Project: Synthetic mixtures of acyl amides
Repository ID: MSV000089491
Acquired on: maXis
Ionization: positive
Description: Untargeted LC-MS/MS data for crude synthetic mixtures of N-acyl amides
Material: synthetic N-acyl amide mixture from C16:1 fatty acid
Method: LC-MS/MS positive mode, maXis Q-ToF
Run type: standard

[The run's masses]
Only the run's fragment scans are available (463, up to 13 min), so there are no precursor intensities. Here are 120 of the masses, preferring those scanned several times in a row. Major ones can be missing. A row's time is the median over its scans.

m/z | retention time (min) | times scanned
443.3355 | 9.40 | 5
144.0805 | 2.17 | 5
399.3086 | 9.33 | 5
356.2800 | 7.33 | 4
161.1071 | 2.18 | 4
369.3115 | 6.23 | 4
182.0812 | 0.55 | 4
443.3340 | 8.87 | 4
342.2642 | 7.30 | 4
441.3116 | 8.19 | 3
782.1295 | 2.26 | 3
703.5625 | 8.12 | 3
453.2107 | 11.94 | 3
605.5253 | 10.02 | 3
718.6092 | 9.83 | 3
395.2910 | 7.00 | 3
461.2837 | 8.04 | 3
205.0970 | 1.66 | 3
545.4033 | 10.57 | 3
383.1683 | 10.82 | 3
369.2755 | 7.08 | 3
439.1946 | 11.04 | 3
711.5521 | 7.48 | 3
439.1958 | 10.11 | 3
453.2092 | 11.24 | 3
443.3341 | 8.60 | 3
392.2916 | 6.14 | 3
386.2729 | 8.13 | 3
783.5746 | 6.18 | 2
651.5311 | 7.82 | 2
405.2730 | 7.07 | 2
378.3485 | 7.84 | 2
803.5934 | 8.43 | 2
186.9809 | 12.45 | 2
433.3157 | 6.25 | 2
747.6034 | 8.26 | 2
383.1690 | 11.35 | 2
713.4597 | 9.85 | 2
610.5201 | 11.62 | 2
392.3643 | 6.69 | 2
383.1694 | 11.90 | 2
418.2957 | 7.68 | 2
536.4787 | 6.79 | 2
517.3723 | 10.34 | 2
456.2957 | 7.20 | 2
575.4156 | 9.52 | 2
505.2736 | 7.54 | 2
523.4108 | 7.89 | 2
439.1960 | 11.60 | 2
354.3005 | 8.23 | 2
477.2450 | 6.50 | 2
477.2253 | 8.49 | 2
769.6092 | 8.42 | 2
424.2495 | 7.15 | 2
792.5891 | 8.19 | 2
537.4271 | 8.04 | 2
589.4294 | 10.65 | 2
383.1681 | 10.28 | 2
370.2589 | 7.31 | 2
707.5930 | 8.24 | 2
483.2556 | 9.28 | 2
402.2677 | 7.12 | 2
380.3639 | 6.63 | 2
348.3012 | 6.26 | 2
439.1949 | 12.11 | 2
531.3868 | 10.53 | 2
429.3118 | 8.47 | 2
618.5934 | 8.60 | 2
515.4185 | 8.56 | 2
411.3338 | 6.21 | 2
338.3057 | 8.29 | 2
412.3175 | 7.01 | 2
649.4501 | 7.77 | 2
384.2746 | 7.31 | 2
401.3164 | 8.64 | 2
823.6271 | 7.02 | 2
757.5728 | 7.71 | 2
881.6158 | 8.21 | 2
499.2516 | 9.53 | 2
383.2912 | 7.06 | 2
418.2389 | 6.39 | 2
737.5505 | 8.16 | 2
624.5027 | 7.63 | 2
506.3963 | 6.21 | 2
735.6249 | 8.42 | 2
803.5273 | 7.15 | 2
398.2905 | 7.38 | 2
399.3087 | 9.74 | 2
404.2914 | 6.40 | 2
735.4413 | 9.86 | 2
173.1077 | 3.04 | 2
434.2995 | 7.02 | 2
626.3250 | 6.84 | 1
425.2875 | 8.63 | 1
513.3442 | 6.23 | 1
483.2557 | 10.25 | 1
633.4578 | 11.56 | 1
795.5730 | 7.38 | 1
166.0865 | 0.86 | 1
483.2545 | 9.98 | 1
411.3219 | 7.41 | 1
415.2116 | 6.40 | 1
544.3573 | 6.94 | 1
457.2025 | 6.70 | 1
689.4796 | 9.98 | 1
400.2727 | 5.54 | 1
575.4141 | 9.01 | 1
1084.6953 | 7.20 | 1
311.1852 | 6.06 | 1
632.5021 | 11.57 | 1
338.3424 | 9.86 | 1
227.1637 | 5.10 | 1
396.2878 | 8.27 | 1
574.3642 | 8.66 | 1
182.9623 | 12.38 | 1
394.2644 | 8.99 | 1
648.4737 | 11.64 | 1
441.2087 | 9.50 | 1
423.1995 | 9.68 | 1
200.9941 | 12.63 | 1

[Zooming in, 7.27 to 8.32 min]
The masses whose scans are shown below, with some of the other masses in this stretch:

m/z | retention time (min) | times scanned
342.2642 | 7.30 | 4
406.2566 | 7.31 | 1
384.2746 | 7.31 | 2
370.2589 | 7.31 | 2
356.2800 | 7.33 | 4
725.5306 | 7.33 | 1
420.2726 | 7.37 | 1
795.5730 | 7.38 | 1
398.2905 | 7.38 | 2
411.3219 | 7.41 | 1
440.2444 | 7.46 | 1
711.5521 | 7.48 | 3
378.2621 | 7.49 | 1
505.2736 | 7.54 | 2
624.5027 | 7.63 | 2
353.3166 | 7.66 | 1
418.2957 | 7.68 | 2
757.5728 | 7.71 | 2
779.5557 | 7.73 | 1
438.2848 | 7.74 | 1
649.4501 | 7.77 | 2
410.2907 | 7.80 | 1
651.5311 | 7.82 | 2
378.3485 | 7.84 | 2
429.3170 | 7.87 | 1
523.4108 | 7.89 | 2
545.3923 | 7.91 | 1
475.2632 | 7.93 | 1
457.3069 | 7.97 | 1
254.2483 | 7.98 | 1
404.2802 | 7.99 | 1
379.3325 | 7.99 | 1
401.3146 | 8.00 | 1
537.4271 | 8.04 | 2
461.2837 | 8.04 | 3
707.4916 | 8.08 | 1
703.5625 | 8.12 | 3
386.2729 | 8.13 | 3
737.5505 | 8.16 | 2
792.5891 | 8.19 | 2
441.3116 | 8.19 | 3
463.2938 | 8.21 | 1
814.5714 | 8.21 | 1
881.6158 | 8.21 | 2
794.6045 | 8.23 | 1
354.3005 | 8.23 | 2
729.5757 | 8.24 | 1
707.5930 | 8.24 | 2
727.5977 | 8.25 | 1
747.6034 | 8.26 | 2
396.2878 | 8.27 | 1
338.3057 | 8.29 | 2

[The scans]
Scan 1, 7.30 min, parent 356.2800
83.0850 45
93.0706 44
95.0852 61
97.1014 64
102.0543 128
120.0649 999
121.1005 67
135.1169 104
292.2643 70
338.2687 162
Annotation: Composition C20H38NO4+; not identified further.
Fragment ions: 83.0850 C6H11+ | 93.0706 C7H9+ | 95.0852 C7H11+ | 97.1014 C7H13+ | 102.0543 C4H8NO2+ | 120.0649 C4H10NO3+ | 121.1005 C9H13+ | 135.1169 C10H15+ | 338.2687 C20H36NO3+ (H2O lost)

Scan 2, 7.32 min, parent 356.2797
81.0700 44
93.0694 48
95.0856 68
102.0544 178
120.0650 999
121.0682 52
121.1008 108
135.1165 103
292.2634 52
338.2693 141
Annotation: Composition C20H38NO4+; not identified further. Class: Carboxylic acids and derivatives.
Fragment ions: 81.0700 C6H9+ | 93.0694 C7H9+ | 95.0856 C7H11+ | 102.0544 C4H8NO2+ | 120.0650 C4H10NO3+ | 121.1008 C9H13+ | 135.1165 C10H15+ | 292.2634 C19H34NO+ (CH2O2 + H2O lost) | 338.2693 C20H36NO3+ (H2O lost)

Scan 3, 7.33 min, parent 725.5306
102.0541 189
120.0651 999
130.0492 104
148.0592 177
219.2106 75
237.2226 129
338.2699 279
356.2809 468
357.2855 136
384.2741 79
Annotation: By mass alone: 130.0492 C5H8NO3+, 120.0651 C4H10NO3+.

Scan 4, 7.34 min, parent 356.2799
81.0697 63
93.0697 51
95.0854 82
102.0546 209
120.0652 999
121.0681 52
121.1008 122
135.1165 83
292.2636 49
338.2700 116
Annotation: Composition C20H38NO4+; not identified further. Class: Carboxylic acids and derivatives.
Fragment ions: 81.0697 C6H9+ | 93.0697 C7H9+ | 95.0854 C7H11+ | 102.0546 C4H8NO2+ | 120.0652 C4H10NO3+ | 121.1008 C9H13+ | 135.1165 C10H15+ | 292.2636 C19H34NO+ (CH2O2 + H2O lost)

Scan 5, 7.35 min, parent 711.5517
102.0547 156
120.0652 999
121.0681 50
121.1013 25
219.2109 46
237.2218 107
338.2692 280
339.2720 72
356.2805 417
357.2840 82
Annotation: Tentatively the lipid FA 16:1 amide of threonine (C20H37NO4, [2M+H]+). This ion alone may not settle the call.
Fragment ions: 102.0547 C4H8NO2+ | 120.0652 C4H10NO3+ | 219.2109 C16H27+ | 237.2218 C16H29O+ | 338.2692 C20H36NO3+ | 356.2805 C23H36N2O+•

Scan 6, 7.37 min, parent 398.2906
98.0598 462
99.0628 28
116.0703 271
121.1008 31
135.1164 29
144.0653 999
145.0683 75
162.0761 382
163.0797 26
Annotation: Composition C22H40NO5+; not identified further. Class: Fatty Acyls.
Fragment ions: 98.0598 C5H8NO+ | 116.0703 C5H10NO2+ | 144.0653 C6H10NO3+ | 162.0761 C6H12NO4+

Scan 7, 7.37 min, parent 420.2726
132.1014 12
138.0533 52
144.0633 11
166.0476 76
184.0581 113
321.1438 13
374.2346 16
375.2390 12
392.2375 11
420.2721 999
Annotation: Ion C22H39NNaO5+, likely [M+Na]+ of C22H39NO5; structure open.
Fragment ions: 132.1014 C6H14NO2+ | 144.0633 C4H11NNaO3+ | 166.0476 C6H9NNaO3+ | 184.0581 C6H11NNaO4+ | 420.2721 C22H39NNaO5+ (precursor)

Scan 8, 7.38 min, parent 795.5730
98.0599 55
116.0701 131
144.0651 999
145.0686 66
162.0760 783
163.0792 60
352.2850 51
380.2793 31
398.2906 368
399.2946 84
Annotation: Comes out with scan 7, and together they fit one molecule, C22H39NO5, as [M+Na]+ there and [2M+H]+ here. That would make the ion C44H79N2O10+.
Fragment ions: 98.0599 C5H8NO+ | 116.0701 C5H10NO2+ | 144.0651 C6H10NO3+ | 162.0760 C6H12NO4+ | 352.2850 C21H38NO3+ | 398.2906 C22H40NO5+

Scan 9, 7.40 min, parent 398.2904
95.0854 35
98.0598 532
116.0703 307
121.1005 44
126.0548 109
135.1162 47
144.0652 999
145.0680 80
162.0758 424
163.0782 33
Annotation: Elutes with scan 7, and the two masses fit one molecule, C22H39NO5, as [M+Na]+ there and [M+H]+ here. That would make the ion C22H40NO5+.
Fragment ions: 98.0598 C5H8NO+ | 116.0703 C5H10NO2+ | 121.1005 C9H13+ | 126.0548 C6H8NO2+ | 135.1162 C10H15+ | 144.0652 C6H10NO3+ | 162.0758 C6H12NO4+

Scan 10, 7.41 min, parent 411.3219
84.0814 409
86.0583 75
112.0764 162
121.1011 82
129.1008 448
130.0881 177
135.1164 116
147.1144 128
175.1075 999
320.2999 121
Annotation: Composition C23H43N2O4+; not identified further.
Fragment ions: 84.0814 C5H10N+ | 112.0764 C6H10NO+ | 121.1011 C9H13+ | 135.1164 C10H15+ | 175.1075 C7H15N2O3+

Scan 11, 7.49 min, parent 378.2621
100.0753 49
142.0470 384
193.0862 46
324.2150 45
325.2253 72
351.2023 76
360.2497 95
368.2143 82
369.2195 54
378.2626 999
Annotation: Comes out with scan 5, and the two masses fit one molecule, C20H37NO4, as [2M+H]+ there and [M+Na]+ here. The ion is then C20H37NNaO4+.
Fragment ions: 100.0753 C5H10NO+ | 142.0470 C4H9NNaO3+ | 193.0862 C11H13O3+ | 360.2497 C20H35NNaO3+ (H2O lost) | 378.2626 C20H37NNaO4+ (precursor)

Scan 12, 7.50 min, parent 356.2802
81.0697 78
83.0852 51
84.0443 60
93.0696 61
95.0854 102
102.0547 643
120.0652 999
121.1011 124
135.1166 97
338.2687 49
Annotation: Composition C20H38NO4+; not identified further. Class: Carboxylic acids and derivatives.
Fragment ions: 81.0697 C6H9+ | 83.0852 C6H11+ | 84.0443 C4H6NO+ | 93.0696 C7H9+ | 95.0854 C7H11+ | 102.0547 C4H8NO2+ | 120.0652 C4H10NO3+ | 121.1011 C9H13+ | 135.1166 C10H15+ | 338.2687 C20H36NO3+ (H2O lost)

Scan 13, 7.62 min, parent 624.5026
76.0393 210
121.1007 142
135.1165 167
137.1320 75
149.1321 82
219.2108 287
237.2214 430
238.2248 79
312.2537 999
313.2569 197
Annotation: Candidate ion formulas, none certain: C37H70NO4S+ 0.68. Assuming C37H70NO4S+: fragments: 312.2537 C18H34NO3+, 237.2214 C16H29O+, 219.2108 C16H27+, 149.1321 C11H17+, 137.1320 C10H17+, 135.1165 C10H15+, 121.1007 C9H13+.

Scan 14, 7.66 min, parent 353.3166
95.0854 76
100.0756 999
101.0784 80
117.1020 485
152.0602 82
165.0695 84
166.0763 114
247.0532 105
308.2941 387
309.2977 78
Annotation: Ion formula probably C21H41N2O2+.
Fragment ions: 95.0854 C7H11+ | 100.0756 C5H10NO+ | 117.1020 C5H13N2O+ | 308.2941 C20H38NO+ (CH3NO lost)

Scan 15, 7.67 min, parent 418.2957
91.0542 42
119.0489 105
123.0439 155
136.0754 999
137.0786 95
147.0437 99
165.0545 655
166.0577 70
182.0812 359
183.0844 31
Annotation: Ion C25H40NO4+, likely [M+H]+ of C25H39NO4; structure open. Class: Carboxylic acids and derivatives.
Fragment ions: 91.0542 C7H7+ | 119.0489 C8H7O+ | 123.0439 C7H7O2+ | 136.0754 C8H10NO+ | 147.0437 C9H7O2+ | 165.0545 C9H9O3+ | 182.0812 C9H12NO3+

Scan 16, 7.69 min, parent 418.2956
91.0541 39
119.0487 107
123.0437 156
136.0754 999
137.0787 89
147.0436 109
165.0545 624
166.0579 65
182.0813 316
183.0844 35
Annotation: Ion C25H40NO4+, likely [M+H]+ of C25H39NO4; structure open. Class: Carboxylic acids and derivatives.
Fragment ions: 119.0487 C8H7O+ | 123.0437 C7H7O2+ | 136.0754 C8H10NO+ | 147.0436 C9H7O2+ | 165.0545 C9H9O3+ | 182.0813 C9H12NO3+

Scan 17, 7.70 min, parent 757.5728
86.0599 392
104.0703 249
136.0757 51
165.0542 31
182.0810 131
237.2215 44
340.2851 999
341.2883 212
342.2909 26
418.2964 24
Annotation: By mass alone: 136.0757 C8H10NO+, 104.0703 C4H10NO2+, 86.0599 C4H8NO+.

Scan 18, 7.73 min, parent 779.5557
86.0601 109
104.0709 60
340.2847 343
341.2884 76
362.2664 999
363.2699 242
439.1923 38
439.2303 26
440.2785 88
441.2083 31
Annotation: Tentatively the lipid PS 34:1 (C40H76NO10P, [M+NH4]+).
Fragment ions: 86.0601 C4H8NO+ | 104.0709 C4H10NO2+ | 340.2847 C20H38NO3+

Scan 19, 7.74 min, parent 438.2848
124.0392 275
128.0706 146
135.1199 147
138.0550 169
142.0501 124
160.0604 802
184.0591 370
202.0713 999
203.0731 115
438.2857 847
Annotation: Ion formula probably C24H40NO6+.
Fragment ions: 124.0392 C6H6NO2+ | 128.0706 C6H10NO2+ | 138.0550 C7H8NO2+ | 142.0501 C6H8NO3+ | 160.0604 C6H10NO4+ | 184.0591 C8H10NO4+ | 202.0713 C8H12NO5+ | 438.2857 C24H40NO6+ (precursor)

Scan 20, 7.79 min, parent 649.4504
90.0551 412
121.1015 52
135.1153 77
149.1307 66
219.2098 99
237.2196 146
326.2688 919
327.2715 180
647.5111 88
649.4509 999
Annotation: By mass alone: 121.1015 C9H13+, 90.0551 C3H8NO2+.

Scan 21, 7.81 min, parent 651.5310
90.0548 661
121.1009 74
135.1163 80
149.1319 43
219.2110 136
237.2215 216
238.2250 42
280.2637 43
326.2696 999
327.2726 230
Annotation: Composition C38H71N2O6+; not identified further. Class: Carboxylic acids and derivatives.
Fragment ions: 90.0548 C3H8NO2+ | 121.1009 C9H13+ | 135.1163 C10H15+ | 149.1319 C11H17+ | 219.2110 C16H27+ | 237.2215 C16H29O+ | 280.2637 C18H34NO+ | 326.2696 C19H36NO3+

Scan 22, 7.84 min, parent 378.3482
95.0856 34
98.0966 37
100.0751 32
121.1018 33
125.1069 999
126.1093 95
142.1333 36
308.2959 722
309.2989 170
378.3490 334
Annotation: Ion C23H44N3O+, likely [M+H]+ of C23H43N3O; structure open. Class: Fatty Acyls. A better scan would help confirm this.
Fragment ions: 125.1069 C7H13N2+ | 378.3490 C23H44N3O+ (precursor)
Chance of each structure for C23H43N3O [M+H]+: histamine-C18:0, CCCCCCCCCCCCCCCCCC(=O)NCCc1ncc[nH]1 0.24 | something else 0.76

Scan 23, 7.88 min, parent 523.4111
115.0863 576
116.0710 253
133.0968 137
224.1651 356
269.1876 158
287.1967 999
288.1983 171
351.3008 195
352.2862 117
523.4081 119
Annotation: By mass alone: 133.0968 C5H13N2O2+, 116.0710 C5H10NO2+, 115.0863 C5H11N2O+.

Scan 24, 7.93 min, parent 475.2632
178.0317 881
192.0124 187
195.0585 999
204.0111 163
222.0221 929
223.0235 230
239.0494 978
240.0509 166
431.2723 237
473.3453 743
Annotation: Precursor loses CO2 to 431.2723.

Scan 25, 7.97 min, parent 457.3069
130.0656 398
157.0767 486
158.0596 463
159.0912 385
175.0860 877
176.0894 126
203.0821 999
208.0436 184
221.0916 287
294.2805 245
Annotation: Ion formula probably C27H41N2O4+.
Fragment ions: 130.0656 C9H8N+ | 157.0767 C10H9N2+ | 158.0596 C10H8NO+ | 159.0912 C10H11N2+ | 175.0860 C10H11N2O+ | 221.0916 C11H13N2O3+

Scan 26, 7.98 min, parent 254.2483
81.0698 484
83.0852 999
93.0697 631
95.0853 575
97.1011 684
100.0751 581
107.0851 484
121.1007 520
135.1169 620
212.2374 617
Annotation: Ion C16H32NO+, likely [M+H]+ of C16H31NO; structure open. Class: Fatty Acyls.
Fragment ions: 81.0698 C6H9+ | 83.0852 C6H11+ | 93.0697 C7H9+ | 95.0853 C7H11+ | 97.1011 C7H13+ | 100.0751 C5H10NO+ | 107.0851 C8H11+ | 121.1007 C9H13+ | 135.1169 C10H15+ | 212.2374 C14H30N+ (C2H2O lost)

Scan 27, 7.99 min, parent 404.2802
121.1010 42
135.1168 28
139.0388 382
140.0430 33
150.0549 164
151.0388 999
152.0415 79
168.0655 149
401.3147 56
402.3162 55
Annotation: Ion formula probably C24H38NO4+.
Fragment ions: 121.1010 C9H13+ | 139.0388 C7H7O3+ | 150.0549 C8H8NO2+ | 151.0388 C8H7O3+ | 168.0655 C8H10NO3+

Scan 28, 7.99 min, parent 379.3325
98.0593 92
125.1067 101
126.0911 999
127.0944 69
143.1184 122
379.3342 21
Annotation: Ion formula probably C23H43N2O2+.
Fragment ions: 98.0593 C5H8NO+ | 125.1067 C7H13N2+ | 126.0911 C7H12NO+ | 143.1184 C7H15N2O+ | 379.3342 C23H43N2O2+ (precursor)

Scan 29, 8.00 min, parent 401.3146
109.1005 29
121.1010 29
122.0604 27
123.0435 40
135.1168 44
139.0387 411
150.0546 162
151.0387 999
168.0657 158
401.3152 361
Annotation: By mass alone: 168.0657 C8H10NO3+, 139.0387 C7H7O3+.

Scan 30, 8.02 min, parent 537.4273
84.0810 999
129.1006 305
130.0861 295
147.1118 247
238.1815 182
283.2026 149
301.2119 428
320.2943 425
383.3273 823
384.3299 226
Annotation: Ion C31H57N2O5+, likely [M+H]+ of C31H56N2O5; structure open.
Fragment ions: 84.0810 C5H10N+ | 130.0861 C6H12NO2+ | 147.1118 C6H15N2O2+ | 301.2119 C15H29N2O4+ | 320.2943 C21H38NO+ | 383.3273 C22H43N2O3+

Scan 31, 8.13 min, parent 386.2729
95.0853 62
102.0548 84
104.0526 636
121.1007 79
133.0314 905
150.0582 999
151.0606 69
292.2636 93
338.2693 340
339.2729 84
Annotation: Probably FA 16:1 amide of methionine, C21H39NO3S, as [M+H]+.
Fragment ions: 95.0853 C7H11+ | 102.0548 C4H8NO2+ | 104.0526 C4H10NS+ | 121.1007 C9H13+ | 133.0314 C5H9O2S+ | 150.0582 C5H12NO2S+ | 292.2636 C19H34NO+ (C2H6O2S lost) | 338.2693 C20H36NO3+ (CH4S lost)

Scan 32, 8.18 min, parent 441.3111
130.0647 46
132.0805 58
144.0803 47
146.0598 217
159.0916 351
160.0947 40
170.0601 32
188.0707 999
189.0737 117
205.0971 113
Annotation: Composition C27H41N2O3+; not identified further.
Fragment ions: 130.0647 C9H8N+ | 132.0805 C9H10N+ | 144.0803 C10H10N+ | 146.0598 C9H8NO+ | 159.0916 C10H11N2+ | 188.0707 C11H10NO2+ | 205.0971 C11H13N2O2+

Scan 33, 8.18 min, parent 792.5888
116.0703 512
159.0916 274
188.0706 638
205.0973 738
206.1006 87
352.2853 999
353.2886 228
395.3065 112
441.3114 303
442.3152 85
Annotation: By mass alone: 159.0916 C10H11N2+, 116.0703 C5H10NO2+.

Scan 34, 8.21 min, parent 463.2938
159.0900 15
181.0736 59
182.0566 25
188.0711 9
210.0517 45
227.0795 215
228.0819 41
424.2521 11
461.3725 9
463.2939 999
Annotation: Ion C27H40N2NaO3+, likely [M+Na]+ of C27H40N2O3; structure open. Class: Carboxylic acids and derivatives. This ion alone may not settle the call.
Fragment ions: 181.0736 C10H10N2Na+ | 182.0566 C10H9NNaO+ | 188.0711 C11H10NO2+ | 210.0517 C11H9NNaO2+ | 227.0795 C11H12N2NaO2+ | 463.2939 C27H40N2NaO3+ (precursor)

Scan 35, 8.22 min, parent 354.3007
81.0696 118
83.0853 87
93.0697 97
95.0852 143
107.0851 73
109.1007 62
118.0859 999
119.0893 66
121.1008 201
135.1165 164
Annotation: Composition C21H40NO3+; not identified further.
Fragment ions: 81.0696 C6H9+ | 83.0853 C6H11+ | 93.0697 C7H9+ | 95.0852 C7H11+ | 107.0851 C8H11+ | 109.1007 C8H13+ | 118.0859 C5H12NO2+ | 121.1008 C9H13+ | 135.1165 C10H15+

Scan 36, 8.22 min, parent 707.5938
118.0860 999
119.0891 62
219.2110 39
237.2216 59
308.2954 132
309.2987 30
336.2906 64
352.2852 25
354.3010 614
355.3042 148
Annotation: Ion formula probably C42H79N2O6+.
Fragment ions: 118.0860 C5H12NO2+ | 237.2216 C16H29O+ | 354.3010 C24H38N2+•

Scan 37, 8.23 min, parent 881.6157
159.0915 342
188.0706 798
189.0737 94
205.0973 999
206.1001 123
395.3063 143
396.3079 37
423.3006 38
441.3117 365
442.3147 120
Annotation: Appears at about the same time as scan 34, and the two masses fit one molecule, C27H40N2O3, as [M+Na]+ there and [2M+H]+ here. So this ion is probably C54H81N4O6+.
Fragment ions: 159.0915 C10H11N2+ | 188.0706 C11H10NO2+ | 205.0973 C11H13N2O2+ | 395.3063 C26H39N2O+ | 441.3117 C27H41N2O3+

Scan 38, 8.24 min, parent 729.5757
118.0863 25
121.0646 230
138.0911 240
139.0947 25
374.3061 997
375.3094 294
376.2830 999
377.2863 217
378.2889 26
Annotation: Ion formula probably C42H78N2NaO6+. This ion alone may not settle the call.

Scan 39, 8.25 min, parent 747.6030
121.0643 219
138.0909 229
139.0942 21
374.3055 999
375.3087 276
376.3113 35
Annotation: Possibly a dimer of the ion at 374.3055. Candidate ion formulas, none certain: C41H84N2O7P+ 0.40. By mass alone: 138.0909 C8H12NO+, 121.0643 C8H9O+.

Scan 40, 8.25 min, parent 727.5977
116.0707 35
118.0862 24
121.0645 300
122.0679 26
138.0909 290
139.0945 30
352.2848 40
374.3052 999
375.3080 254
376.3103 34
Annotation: By mass alone: 138.0909 C8H12NO+, 121.0645 C8H9O+.

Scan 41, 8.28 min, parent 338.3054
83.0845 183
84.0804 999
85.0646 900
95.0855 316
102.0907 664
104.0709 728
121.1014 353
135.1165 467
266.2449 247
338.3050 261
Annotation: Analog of FA 16:1 amide of gamma-aminobutyric acid; mass difference -1.9793, +CH2 -O. That gives C21H39NO2 ([M+H]+). The link is tentative.
Fragment ions: 83.0845 C6H11+ | 84.0804 C5H10N+ | 85.0646 C5H9O+ | 95.0855 C7H11+ | 102.0907 C5H12NO+ | 104.0709 C4H10NO2+ | 121.1014 C9H13+ | 135.1165 C10H15+ | 338.3050 C21H40NO2+ (precursor)

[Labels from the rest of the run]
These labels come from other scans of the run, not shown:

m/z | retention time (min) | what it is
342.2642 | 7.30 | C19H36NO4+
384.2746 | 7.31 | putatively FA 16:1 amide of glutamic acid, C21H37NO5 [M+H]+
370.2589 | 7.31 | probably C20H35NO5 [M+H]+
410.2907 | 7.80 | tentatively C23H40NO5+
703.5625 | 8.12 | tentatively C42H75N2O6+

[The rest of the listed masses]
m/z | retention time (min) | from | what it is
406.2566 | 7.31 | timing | probably [M+Na]+ of the molecule that gives 384.2746 (putatively FA 16:1 amide of glutamic acid)
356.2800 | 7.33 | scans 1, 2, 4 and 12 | C20H38NO4+
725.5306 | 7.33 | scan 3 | no label
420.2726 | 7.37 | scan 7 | probably C22H39NO5 [M+Na]+
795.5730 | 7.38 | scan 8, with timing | probably [2M+H]+ of the molecule that gives 420.2726 (C22H39NO5)
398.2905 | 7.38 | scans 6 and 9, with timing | probably [M+H]+ of the molecule that gives 420.2726 (C22H39NO5)
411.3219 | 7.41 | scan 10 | C23H43N2O4+
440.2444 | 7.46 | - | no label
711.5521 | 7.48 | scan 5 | tentatively FA 16:1 amide of threonine, C20H37NO4 [2M+H]+
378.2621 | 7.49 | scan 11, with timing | probably [M+Na]+ of the molecule that gives 711.5521 (tentatively FA 16:1 amide of threonine)
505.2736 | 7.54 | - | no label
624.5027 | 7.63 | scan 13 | no label
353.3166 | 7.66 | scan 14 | tentatively C21H41N2O2+
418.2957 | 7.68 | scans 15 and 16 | probably C25H39NO4 [M+H]+
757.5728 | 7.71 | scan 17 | no label
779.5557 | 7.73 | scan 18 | tentatively PS 34:1, C40H76NO10P [M+NH4]+
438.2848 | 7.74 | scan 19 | tentatively C24H40NO6+
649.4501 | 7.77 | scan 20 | no label
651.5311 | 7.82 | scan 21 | C38H71N2O6+
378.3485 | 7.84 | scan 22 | probably C23H43N3O [M+H]+
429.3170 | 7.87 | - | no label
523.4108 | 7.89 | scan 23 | no label
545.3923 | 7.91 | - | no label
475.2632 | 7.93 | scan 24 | no label
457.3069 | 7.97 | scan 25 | tentatively C27H41N2O4+
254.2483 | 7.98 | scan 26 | probably C16H31NO [M+H]+
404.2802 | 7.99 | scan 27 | tentatively C24H38NO4+
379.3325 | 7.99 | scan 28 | tentatively C23H43N2O2+
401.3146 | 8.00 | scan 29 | no label
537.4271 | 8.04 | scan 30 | probably C31H56N2O5 [M+H]+
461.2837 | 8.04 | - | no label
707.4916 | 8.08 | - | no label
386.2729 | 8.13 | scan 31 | likely FA 16:1 amide of methionine, C21H39NO3S [M+H]+
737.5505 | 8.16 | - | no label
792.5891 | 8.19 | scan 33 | no label
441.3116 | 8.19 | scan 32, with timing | probably [M+H]+ of the molecule that gives 463.2938 (C27H40N2O3)
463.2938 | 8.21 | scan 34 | probably C27H40N2O3 [M+Na]+
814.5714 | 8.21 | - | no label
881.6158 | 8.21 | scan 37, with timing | probably [2M+H]+ of the molecule that gives 463.2938 (C27H40N2O3)
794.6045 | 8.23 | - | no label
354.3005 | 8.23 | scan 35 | C21H40NO3+
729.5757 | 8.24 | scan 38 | tentatively C42H78N2NaO6+
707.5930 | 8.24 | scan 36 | tentatively C42H79N2O6+
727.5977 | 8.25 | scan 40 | no label
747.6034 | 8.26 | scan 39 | no label
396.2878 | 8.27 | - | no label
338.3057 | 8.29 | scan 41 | probably C21H39NO2 [M+H]+

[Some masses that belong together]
- At 7.31 min, 2 masses probably come from one molecule, putatively FA 16:1 amide of glutamic acid (C21H37NO5): 384.2746 [M+H]+ and 406.2566 [M+Na]+.
- At 7.37 min, 3 masses probably come from one molecule, C22H39NO5: 420.2726 [M+Na]+, 398.2905 [M+H]+ and 795.5730 [2M+H]+.
- At 7.48 min, 2 masses probably come from one molecule, tentatively FA 16:1 amide of threonine (C20H37NO4): 711.5521 [2M+H]+ and 378.2621 [M+Na]+.
- At 8.21 min, 3 masses probably come from one molecule, C27H40N2O3: 463.2938 [M+Na]+, 441.3116 [M+H]+ and 881.6158 [2M+H]+.